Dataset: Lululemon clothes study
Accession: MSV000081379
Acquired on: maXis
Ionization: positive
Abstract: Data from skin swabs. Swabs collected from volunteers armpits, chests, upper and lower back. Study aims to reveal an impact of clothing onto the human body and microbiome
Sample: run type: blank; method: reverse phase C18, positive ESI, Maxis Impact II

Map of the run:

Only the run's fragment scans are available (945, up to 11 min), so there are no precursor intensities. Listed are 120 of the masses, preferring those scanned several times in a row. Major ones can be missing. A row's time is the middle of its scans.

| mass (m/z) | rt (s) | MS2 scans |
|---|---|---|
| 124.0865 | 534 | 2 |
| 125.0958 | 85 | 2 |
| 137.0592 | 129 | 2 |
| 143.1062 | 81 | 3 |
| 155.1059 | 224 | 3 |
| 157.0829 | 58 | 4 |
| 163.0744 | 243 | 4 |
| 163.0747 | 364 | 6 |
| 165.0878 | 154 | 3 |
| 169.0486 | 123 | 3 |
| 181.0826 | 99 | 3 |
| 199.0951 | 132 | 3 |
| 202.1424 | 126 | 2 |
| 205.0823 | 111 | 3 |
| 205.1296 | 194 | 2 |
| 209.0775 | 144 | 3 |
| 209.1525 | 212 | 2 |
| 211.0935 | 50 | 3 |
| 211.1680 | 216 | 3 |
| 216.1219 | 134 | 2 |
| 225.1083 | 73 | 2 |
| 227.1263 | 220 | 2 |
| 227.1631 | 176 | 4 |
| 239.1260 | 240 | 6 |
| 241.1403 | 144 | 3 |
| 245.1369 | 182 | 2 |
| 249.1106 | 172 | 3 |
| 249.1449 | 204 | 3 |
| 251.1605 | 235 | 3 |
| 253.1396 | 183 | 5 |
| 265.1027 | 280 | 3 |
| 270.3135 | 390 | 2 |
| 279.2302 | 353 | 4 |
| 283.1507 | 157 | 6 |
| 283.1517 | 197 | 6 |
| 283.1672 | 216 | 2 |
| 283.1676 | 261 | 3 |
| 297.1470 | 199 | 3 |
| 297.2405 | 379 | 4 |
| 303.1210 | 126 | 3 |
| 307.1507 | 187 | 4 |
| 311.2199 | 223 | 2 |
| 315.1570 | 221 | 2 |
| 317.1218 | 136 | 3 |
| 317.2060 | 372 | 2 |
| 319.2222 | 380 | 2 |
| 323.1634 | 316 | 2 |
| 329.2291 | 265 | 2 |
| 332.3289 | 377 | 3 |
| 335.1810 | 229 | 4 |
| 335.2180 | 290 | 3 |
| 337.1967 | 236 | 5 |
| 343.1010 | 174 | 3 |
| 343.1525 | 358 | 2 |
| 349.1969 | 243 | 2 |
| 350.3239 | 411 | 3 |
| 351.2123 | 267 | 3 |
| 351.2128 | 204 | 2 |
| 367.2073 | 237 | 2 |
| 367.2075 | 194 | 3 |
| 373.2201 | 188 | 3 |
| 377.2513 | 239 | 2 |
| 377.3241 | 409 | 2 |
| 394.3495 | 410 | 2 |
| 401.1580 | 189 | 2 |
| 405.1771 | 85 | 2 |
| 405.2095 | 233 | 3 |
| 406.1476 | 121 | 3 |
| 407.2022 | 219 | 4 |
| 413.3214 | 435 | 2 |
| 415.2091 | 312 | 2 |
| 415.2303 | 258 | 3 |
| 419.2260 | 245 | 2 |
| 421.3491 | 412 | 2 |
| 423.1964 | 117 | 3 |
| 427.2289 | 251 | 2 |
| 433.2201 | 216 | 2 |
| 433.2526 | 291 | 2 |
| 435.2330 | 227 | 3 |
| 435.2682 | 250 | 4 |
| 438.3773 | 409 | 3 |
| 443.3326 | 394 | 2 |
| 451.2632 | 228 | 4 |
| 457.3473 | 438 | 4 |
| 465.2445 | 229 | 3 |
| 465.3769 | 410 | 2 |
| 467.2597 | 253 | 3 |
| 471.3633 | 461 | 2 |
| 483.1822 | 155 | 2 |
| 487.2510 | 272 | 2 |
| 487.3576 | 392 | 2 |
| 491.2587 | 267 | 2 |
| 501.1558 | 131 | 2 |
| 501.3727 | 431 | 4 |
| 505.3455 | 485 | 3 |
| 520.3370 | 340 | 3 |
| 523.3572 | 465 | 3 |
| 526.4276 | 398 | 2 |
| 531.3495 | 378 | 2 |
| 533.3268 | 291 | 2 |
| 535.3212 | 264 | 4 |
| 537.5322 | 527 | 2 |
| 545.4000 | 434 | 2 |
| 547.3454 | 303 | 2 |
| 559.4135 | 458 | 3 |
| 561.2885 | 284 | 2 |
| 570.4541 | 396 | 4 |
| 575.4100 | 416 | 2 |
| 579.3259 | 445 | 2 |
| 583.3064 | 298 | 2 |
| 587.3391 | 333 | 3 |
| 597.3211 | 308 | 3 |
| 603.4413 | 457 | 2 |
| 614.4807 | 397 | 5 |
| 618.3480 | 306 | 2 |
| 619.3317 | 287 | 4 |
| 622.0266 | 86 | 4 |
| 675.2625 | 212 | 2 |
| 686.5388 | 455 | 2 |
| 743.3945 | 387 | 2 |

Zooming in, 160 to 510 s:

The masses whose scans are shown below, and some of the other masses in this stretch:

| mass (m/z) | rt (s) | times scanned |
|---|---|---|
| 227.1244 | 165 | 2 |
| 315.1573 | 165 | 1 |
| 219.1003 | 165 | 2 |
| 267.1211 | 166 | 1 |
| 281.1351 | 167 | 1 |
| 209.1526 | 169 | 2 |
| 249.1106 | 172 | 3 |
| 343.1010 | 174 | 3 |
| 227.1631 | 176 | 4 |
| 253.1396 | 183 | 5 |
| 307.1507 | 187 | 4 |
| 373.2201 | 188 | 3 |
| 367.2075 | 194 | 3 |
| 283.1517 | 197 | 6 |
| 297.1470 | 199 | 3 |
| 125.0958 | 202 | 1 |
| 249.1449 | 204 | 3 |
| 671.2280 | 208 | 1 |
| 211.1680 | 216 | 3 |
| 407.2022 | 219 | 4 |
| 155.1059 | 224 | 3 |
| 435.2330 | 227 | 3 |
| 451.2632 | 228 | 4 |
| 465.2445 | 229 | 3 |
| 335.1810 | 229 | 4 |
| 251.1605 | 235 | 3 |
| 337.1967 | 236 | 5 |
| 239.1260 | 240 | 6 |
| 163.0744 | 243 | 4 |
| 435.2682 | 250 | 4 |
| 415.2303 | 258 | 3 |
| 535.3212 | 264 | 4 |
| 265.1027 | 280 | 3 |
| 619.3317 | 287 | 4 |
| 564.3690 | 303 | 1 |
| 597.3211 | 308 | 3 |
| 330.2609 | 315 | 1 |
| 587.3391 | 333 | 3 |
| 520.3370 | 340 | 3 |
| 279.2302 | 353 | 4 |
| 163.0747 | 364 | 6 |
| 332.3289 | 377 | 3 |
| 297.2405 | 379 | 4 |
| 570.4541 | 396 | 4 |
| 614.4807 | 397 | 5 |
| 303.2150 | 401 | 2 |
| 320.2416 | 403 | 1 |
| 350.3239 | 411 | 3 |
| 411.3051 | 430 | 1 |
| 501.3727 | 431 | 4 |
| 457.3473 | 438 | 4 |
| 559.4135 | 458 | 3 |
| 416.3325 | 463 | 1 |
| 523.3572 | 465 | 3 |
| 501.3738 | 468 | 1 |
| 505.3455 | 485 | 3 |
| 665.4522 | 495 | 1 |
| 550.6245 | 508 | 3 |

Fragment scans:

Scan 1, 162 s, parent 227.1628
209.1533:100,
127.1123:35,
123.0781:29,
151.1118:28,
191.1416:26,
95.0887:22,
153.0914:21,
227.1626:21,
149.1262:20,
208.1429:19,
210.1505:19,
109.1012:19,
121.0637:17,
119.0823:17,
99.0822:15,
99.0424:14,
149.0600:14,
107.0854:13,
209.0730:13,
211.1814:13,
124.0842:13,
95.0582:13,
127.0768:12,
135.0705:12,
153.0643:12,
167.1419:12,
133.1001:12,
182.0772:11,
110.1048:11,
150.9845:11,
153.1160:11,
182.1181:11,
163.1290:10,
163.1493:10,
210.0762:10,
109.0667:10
Best ion formula, uncertain: C13H23O3+.
Peak assignments:
- 99.0424: C5H7O2+ (loss of C8H16O)
- 99.0822: C6H11O+ (loss of C7H12O2)
- 107.0854: C8H11+ (loss of C5H12O3)
- 109.0667: C7H9O+ (loss of C6H14O2)
- 109.1012: C8H13+ (loss of C5H10O3)
- 121.0637: C8H9O+
- 127.0768: C7H11O2+ (loss of C6H12O)
- 127.1123: C8H15O+ (loss of C5H8O2)
- 133.1001: C10H13+
- 151.1118: C10H15O+ (loss of C3H8O2)
- 153.0914: C9H13O2+ (loss of C4H10O)
- 163.1493: C12H19+ (loss of CH2O2 + H2O)
- 167.1419: C11H19O+ (loss of C2H4O2)
- 191.1416: C13H19O+ (loss of 2 H2O)
- 209.1533: C13H21O2+ (loss of H2O)
- 227.1626: C13H23O3+ (precursor)

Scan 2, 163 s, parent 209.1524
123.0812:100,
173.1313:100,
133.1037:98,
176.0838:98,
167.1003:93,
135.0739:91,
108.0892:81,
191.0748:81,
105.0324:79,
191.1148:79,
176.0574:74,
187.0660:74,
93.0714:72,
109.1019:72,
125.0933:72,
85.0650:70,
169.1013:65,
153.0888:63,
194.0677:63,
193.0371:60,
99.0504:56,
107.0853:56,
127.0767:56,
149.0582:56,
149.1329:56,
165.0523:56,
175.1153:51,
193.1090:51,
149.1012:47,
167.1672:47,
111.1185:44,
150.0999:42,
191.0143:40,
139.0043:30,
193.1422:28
Best ion formula, uncertain: C13H21O2+.

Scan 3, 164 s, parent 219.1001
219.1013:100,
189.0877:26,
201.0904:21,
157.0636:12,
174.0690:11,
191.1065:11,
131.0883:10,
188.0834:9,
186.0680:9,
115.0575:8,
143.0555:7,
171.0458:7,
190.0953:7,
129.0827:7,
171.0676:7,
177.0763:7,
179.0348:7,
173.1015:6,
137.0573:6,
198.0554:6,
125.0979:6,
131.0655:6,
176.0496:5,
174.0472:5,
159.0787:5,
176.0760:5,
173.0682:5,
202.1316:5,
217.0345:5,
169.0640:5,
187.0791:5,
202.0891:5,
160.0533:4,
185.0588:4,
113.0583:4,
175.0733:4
Best ion formula, uncertain: C13H15O3+.

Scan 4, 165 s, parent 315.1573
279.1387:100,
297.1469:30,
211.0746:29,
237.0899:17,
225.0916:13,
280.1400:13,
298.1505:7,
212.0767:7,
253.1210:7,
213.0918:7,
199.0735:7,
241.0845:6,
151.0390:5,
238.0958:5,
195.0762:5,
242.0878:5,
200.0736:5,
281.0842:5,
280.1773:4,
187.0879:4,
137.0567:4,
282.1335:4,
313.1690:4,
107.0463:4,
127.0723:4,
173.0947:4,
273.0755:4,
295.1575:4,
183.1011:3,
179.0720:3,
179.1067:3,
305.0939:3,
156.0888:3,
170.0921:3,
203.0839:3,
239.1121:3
Tentatively Oc1ccc2cc1Oc1ccc(cc1)CCC(O)CC(O)CC2 or a related isomer (C19H22O4, [M+H]+).
Peak assignments:
- 151.0390: C8H7O3+ (loss of C11H16O)
- 199.0735: C13H11O2+ (loss of C6H12O2)
- 211.0746: C14H11O2+ (loss of C5H12O2)
- 213.0918: C14H13O2+ (loss of C5H10O2)
- 225.0916: C15H13O2+ (loss of C4H10O2)
- 237.0899: C16H13O2+
- 241.0845: C15H13O3+ (loss of C4H10O)
- 253.1210: C17H17O2+ (loss of C2H6O2)
- 279.1387: C19H19O2+ (loss of 2 H2O)
- 297.1469: C19H21O3+ (loss of H2O)
Possible structures for C19H22O4 [M+H]+ (probability):
- Oc1ccc2cc1Oc1ccc(cc1)CCC(O)CC(O)CC2: 32%
- Oc1ccc2cc1Oc1ccc(cc1)CCCCC(O)C(O)C2 (in silico): 4%
- Oc1ccc2cc1Oc1ccc(cc1)C(O)CCCC(O)CC2: 4%
- Oc1ccc2cc1Oc1ccc(cc1)C(O)CC(O)CCCC2: 3%
- not listed: 57%

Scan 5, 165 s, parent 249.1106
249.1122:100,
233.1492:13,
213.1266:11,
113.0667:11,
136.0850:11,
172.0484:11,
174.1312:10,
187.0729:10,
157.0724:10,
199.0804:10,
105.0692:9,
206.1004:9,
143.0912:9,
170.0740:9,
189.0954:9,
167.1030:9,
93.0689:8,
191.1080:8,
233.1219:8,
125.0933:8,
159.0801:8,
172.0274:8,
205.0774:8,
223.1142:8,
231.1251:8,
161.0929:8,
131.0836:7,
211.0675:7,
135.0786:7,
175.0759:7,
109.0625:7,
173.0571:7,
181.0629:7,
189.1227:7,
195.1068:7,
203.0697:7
Best ion formula, uncertain: C14H17O4+. A better scan would help confirm this.

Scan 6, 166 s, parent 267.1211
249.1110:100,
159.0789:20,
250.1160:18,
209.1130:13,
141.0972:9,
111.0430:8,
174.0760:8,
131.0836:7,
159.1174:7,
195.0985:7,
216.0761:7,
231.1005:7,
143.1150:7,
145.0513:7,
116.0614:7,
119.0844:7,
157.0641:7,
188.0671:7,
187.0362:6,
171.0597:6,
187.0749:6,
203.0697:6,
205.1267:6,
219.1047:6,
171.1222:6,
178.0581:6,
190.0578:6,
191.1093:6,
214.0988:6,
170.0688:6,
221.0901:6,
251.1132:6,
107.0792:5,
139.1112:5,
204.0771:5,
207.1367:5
Best ion formula, uncertain: C14H19O5+. A better scan would help confirm this.
Peak assignments:
- 111.0430: C6H7O2+ (loss of C8H12O3)
- 119.0844: C9H11+ (loss of C5H8O5)
- 139.1112: C9H15O+ (loss of C5H4O4)
- 145.0513: C6H9O4+ (loss of C8H10O)
- 157.0641: C11H9O+
- 159.0789: C11H11O+ (loss of C3H8O4)
- 159.1174: C12H15+ (loss of C2H4O5)
- 187.0749: C12H11O2+
- 203.0697: C12H11O3+
- 231.1005: C14H15O3+ (loss of 2 H2O)
- 249.1110: C14H17O4+ (loss of H2O)

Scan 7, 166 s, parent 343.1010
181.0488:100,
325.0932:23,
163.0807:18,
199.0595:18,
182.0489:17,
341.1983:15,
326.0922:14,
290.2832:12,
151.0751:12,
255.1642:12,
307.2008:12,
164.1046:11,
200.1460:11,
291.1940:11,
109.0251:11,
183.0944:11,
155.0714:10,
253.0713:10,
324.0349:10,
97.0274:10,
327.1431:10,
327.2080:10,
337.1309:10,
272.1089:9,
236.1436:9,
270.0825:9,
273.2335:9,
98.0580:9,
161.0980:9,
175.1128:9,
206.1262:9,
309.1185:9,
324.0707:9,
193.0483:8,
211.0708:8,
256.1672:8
Best ion formula, uncertain: C15H19O9+.
Peak assignments:
- 97.0274: C5H5O2+
- 151.0751: C9H11O2+ (loss of C6H8O7)
- 155.0714: C8H11O3+ (loss of C7H8O6)
- 161.0980: C11H13O+ (loss of C4H6O8)
- 175.1128: C12H15O+ (loss of C3H4O8)
- 181.0488: C9H9O4+ (loss of C6H10O5)
- 193.0483: C10H9O4+ (loss of C5H10O5)
- 199.0595: C9H11O5+ (loss of C6H8O4)
- 253.0713: C12H13O6+ (loss of C3H6O3)
- 325.0932: C15H17O8+ (loss of H2O)

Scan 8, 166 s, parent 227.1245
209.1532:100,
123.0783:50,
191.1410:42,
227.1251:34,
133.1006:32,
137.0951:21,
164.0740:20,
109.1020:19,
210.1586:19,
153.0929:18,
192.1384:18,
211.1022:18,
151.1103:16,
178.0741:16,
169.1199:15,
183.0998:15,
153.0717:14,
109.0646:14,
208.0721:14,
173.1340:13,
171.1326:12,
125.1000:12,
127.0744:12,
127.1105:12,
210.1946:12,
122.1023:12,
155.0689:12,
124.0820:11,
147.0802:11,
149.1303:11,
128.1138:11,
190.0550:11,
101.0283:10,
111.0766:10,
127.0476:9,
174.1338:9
Ion formula C10H20NaO4+; adduct and structure open. Another ion of the same compound would help confirm this. Much of the strong signal is not assigned to this ion.

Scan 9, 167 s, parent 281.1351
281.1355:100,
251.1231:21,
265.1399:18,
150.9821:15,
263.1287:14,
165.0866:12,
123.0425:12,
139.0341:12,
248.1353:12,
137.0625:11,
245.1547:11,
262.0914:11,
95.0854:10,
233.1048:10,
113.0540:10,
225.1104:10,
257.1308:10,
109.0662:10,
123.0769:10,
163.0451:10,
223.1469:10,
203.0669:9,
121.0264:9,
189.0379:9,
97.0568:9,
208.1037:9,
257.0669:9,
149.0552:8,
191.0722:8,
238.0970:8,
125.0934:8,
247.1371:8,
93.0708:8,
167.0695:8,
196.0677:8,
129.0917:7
Best ion formula, uncertain: C15H21O5+. A better scan would help confirm this.

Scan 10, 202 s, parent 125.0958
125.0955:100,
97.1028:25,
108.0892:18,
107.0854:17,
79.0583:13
Ion formula C8H13O+; adduct and structure open.
Peak assignments:
- 97.1028: C7H13+ (loss of CO)
- 107.0854: C8H11+ (loss of H2O)
- 125.0955: C8H13O+ (precursor)

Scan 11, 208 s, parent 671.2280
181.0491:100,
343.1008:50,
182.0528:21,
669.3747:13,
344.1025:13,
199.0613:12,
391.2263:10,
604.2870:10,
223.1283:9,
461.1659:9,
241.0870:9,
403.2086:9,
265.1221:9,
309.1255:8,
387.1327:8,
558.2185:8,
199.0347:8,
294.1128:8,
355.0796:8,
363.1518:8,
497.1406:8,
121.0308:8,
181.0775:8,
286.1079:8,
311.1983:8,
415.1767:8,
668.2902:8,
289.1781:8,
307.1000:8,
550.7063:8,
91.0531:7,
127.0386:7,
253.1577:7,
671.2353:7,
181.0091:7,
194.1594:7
Ranked ion formulas (unconfirmed): C29H39N2O16+ 0.10.

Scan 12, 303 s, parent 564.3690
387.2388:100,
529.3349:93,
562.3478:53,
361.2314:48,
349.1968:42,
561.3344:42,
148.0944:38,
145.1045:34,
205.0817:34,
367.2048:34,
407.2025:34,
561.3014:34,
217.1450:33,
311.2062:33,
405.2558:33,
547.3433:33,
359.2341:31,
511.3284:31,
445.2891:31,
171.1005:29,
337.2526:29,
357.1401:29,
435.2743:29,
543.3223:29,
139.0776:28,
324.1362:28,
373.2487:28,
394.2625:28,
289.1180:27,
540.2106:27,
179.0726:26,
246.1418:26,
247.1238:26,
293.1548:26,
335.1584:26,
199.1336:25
Precursor loses NH3 to 547.3433, H2O + NH3 to 529.3349.

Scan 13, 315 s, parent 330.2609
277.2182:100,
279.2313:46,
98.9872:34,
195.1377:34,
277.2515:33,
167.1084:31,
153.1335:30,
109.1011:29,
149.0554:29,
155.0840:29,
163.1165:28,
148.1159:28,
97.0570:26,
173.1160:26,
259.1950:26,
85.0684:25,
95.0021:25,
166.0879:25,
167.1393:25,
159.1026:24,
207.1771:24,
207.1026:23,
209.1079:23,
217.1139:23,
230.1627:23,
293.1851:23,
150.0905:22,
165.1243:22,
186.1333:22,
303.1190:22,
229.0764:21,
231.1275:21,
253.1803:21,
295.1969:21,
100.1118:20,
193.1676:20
Best ion formula, uncertain: C18H36NO4+. A better scan would help confirm this. Much of the strong signal is not assigned to this ion.

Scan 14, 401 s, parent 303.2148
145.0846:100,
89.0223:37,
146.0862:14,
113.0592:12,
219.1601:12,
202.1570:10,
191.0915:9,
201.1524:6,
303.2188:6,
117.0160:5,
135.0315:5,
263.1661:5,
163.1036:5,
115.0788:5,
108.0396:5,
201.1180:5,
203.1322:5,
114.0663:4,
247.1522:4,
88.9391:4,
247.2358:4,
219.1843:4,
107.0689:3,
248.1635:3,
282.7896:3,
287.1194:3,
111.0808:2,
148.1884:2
Tentatively dibutyl 2-butoxybutanedioate, CCCCOC(=O)CC(OCCCC)C(=O)OCCCC (C16H30O5, [M+H]+).
Peak assignments:
- 89.0223: C3H5O3+
- 113.0592: C6H9O2+ (loss of C10H22O3)
- 145.0846: C7H13O3+ (loss of C9H18O2)
- 191.0915: C8H15O5+ (loss of C8H16)
- 219.1601: C11H23O4+ (loss of C5H8O)
- 247.1522: C12H23O5+ (loss of C4H8)
- 303.2188: C16H31O5+ (precursor)
Possible structures for C16H30O5 [M+H]+ (probability):
- dibutyl 2-butoxybutanedioate, CCCCOC(=O)CC(OCCCC)C(=O)OCCCC: 68%
- bis(2-methylpropyl) 2-(2-methylpropoxy)butanedioate, CC(C)COC(=O)CC(OCC(C)C)C(=O)OCC(C)C: 3%
- not listed: 29%

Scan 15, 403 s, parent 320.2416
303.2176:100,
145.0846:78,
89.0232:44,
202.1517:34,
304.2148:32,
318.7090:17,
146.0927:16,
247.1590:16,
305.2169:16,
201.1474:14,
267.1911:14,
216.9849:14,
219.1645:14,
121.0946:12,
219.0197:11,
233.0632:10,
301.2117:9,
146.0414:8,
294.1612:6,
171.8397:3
Elutes with scan 14, and together they fit one molecule, C16H30O5, as [M+H]+ there and [M+NH4]+ here. That would make the ion C16H34NO5+.
Peak assignments:
- 89.0232: C3H5O3+
- 145.0846: C7H13O3+ (loss of C9H21NO2)
- 201.1474: C11H21O3+ (loss of C5H13NO2)
- 303.2176: C16H31O5+ (loss of NH3)
- 304.2148: C15H30NO5+ (loss of CH4)

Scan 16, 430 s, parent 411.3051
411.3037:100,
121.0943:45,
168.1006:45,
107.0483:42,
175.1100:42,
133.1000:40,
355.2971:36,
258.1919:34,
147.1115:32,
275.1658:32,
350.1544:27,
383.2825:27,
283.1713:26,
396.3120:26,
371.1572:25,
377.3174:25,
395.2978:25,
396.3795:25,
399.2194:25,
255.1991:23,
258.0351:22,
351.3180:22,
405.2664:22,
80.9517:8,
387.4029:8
Precursor loses H2S to 377.3174. Small ions: 147.1115 C6H15N2O2+.

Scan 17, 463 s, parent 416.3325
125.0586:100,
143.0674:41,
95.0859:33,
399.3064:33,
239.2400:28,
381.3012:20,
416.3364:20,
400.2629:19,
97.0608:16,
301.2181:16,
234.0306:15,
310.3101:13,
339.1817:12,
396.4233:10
Best ion formula, uncertain: C23H46NO5+. Another ion of the same compound would help confirm this.
Peak assignments:
- 95.0859: C7H11+
- 125.0586: C7H9O2+
- 310.3101: C20H40NO+ (loss of C3H6O4)
- 381.3012: C23H41O4+ (loss of H2O + NH3)
- 399.3064: C23H43O5+ (loss of NH3)
- 416.3364: C23H46NO5+ (precursor)

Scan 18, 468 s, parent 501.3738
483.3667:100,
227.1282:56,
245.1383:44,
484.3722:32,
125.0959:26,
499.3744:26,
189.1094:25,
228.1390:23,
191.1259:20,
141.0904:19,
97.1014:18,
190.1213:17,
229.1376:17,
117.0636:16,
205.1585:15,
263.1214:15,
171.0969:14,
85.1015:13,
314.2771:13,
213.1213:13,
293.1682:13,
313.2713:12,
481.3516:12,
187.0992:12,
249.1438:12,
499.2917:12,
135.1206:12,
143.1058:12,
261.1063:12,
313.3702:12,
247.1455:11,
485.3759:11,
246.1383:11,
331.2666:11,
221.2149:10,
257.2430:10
Ion formula C28H53O7+; adduct and structure open. Another ion of the same compound would help confirm this.
Peak assignments:
- 85.1015: C6H13+
- 97.1014: C7H13+
- 125.0959: C8H13O+
- 141.0904: C8H13O2+
- 143.1058: C8H15O2+
- 191.1259: C9H19O4+
- 205.1585: C14H21O+
- 227.1282: C12H19O4+
- 245.1383: C12H21O5+
- 313.2713: C19H37O3+ (loss of C9H16O4)
- 483.3667: C28H51O6+ (loss of H2O)

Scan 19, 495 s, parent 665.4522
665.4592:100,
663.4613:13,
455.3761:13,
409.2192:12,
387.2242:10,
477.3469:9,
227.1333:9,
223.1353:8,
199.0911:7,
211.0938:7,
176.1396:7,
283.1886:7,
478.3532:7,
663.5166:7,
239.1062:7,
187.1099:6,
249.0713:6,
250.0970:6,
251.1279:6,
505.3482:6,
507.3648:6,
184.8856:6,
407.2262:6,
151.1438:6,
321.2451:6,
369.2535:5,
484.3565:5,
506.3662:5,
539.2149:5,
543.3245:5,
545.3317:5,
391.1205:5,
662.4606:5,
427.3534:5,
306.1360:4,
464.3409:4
Best ion formula, uncertain: C36H66NaO9+. Another ion of the same compound would help confirm this.
Peak assignments:
- 211.0938: C9H16NaO4+
- 223.1353: C13H19O3+
- 321.2451: C20H33O3+
- 409.2192: C20H34NaO7+
- 427.3534: C27H48NaO2+
- 477.3469: C25H49O8+ (loss of C11H17NaO)
- 505.3482: C28H50NaO6+ (loss of C8H16O3)
- 665.4592: C36H66NaO9+ (precursor)

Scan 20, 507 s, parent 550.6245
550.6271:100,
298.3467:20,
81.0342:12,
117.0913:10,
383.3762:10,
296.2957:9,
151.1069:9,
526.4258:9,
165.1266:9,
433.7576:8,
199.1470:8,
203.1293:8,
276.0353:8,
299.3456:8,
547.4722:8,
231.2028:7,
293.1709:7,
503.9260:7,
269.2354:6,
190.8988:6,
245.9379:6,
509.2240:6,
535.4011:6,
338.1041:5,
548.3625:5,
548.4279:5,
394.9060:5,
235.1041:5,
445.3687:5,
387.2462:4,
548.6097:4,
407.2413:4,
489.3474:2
Best ion formula, uncertain: C38H80N+. A better scan would help confirm this.

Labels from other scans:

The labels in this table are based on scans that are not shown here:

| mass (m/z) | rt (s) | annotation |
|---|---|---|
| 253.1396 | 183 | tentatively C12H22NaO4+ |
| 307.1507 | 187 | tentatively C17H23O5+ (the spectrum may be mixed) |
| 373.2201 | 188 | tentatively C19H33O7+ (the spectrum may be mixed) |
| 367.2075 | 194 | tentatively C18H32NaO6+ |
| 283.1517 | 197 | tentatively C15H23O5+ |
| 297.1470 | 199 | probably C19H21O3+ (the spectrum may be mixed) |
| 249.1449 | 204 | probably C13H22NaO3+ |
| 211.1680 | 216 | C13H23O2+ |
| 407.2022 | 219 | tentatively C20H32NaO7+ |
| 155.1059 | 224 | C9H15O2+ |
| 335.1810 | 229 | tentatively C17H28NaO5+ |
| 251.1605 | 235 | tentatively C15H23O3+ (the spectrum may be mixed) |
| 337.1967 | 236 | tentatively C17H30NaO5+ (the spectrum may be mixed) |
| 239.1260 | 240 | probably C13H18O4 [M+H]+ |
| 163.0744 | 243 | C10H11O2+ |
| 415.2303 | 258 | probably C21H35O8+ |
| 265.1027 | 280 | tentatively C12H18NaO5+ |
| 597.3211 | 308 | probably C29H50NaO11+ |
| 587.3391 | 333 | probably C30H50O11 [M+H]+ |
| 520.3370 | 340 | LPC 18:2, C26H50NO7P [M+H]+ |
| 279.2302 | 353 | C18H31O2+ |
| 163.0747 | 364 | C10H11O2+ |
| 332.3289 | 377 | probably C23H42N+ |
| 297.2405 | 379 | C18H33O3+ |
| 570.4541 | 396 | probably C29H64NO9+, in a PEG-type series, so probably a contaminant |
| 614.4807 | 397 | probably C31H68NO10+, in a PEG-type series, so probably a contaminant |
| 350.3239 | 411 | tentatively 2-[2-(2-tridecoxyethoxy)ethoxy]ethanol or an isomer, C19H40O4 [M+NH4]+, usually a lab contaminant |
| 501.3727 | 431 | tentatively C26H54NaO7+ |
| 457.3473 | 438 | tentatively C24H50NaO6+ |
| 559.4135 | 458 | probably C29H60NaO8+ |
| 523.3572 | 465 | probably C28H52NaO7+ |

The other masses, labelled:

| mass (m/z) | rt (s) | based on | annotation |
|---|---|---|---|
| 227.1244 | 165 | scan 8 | probably C10H20NaO4+ (the spectrum may be mixed) |
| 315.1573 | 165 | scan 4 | tentatively Oc1ccc2cc1Oc1ccc(cc1)CCC(O)CC(O)CC2 or an isomer, C19H22O4 [M+H]+ |
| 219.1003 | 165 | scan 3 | tentatively C13H15O3+ |
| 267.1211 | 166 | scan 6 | tentatively C14H19O5+ |
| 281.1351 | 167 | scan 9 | tentatively C15H21O5+ |
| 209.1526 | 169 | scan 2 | tentatively C13H21O2+ |
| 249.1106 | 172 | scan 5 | tentatively C14H17O4+ |
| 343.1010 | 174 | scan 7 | tentatively C15H19O9+ |
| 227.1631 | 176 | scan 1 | tentatively C13H23O3+ |
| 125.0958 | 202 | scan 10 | C8H13O+ |
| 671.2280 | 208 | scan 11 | unassigned |
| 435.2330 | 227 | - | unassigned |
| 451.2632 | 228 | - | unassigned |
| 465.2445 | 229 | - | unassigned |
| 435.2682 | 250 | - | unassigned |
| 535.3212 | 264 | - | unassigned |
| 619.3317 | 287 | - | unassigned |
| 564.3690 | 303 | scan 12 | unassigned |
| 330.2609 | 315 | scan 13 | tentatively C18H36NO4+ (the spectrum may be mixed) |
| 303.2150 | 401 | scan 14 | tentatively dibutyl 2-butoxybutanedioate, C16H30O5 [M+H]+, usually a lab contaminant |
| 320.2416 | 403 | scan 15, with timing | probably [M+NH4]+ of the molecule that gives 303.2150 (tentatively dibutyl 2-butoxybutanedioate), usually a lab contaminant |
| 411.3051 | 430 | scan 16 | unassigned |
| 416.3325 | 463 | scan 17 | tentatively C23H46NO5+ |
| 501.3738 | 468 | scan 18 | probably C28H53O7+ |
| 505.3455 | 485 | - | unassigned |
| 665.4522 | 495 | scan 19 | tentatively C36H66NaO9+ |
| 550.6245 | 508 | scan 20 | tentatively C38H80N+ |

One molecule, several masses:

- At 401 s, 2 masses probably come from one molecule, tentatively dibutyl 2-butoxybutanedioate (C16H30O5), usually a lab contaminant: 303.2150 [M+H]+ and 320.2416 [M+NH4]+.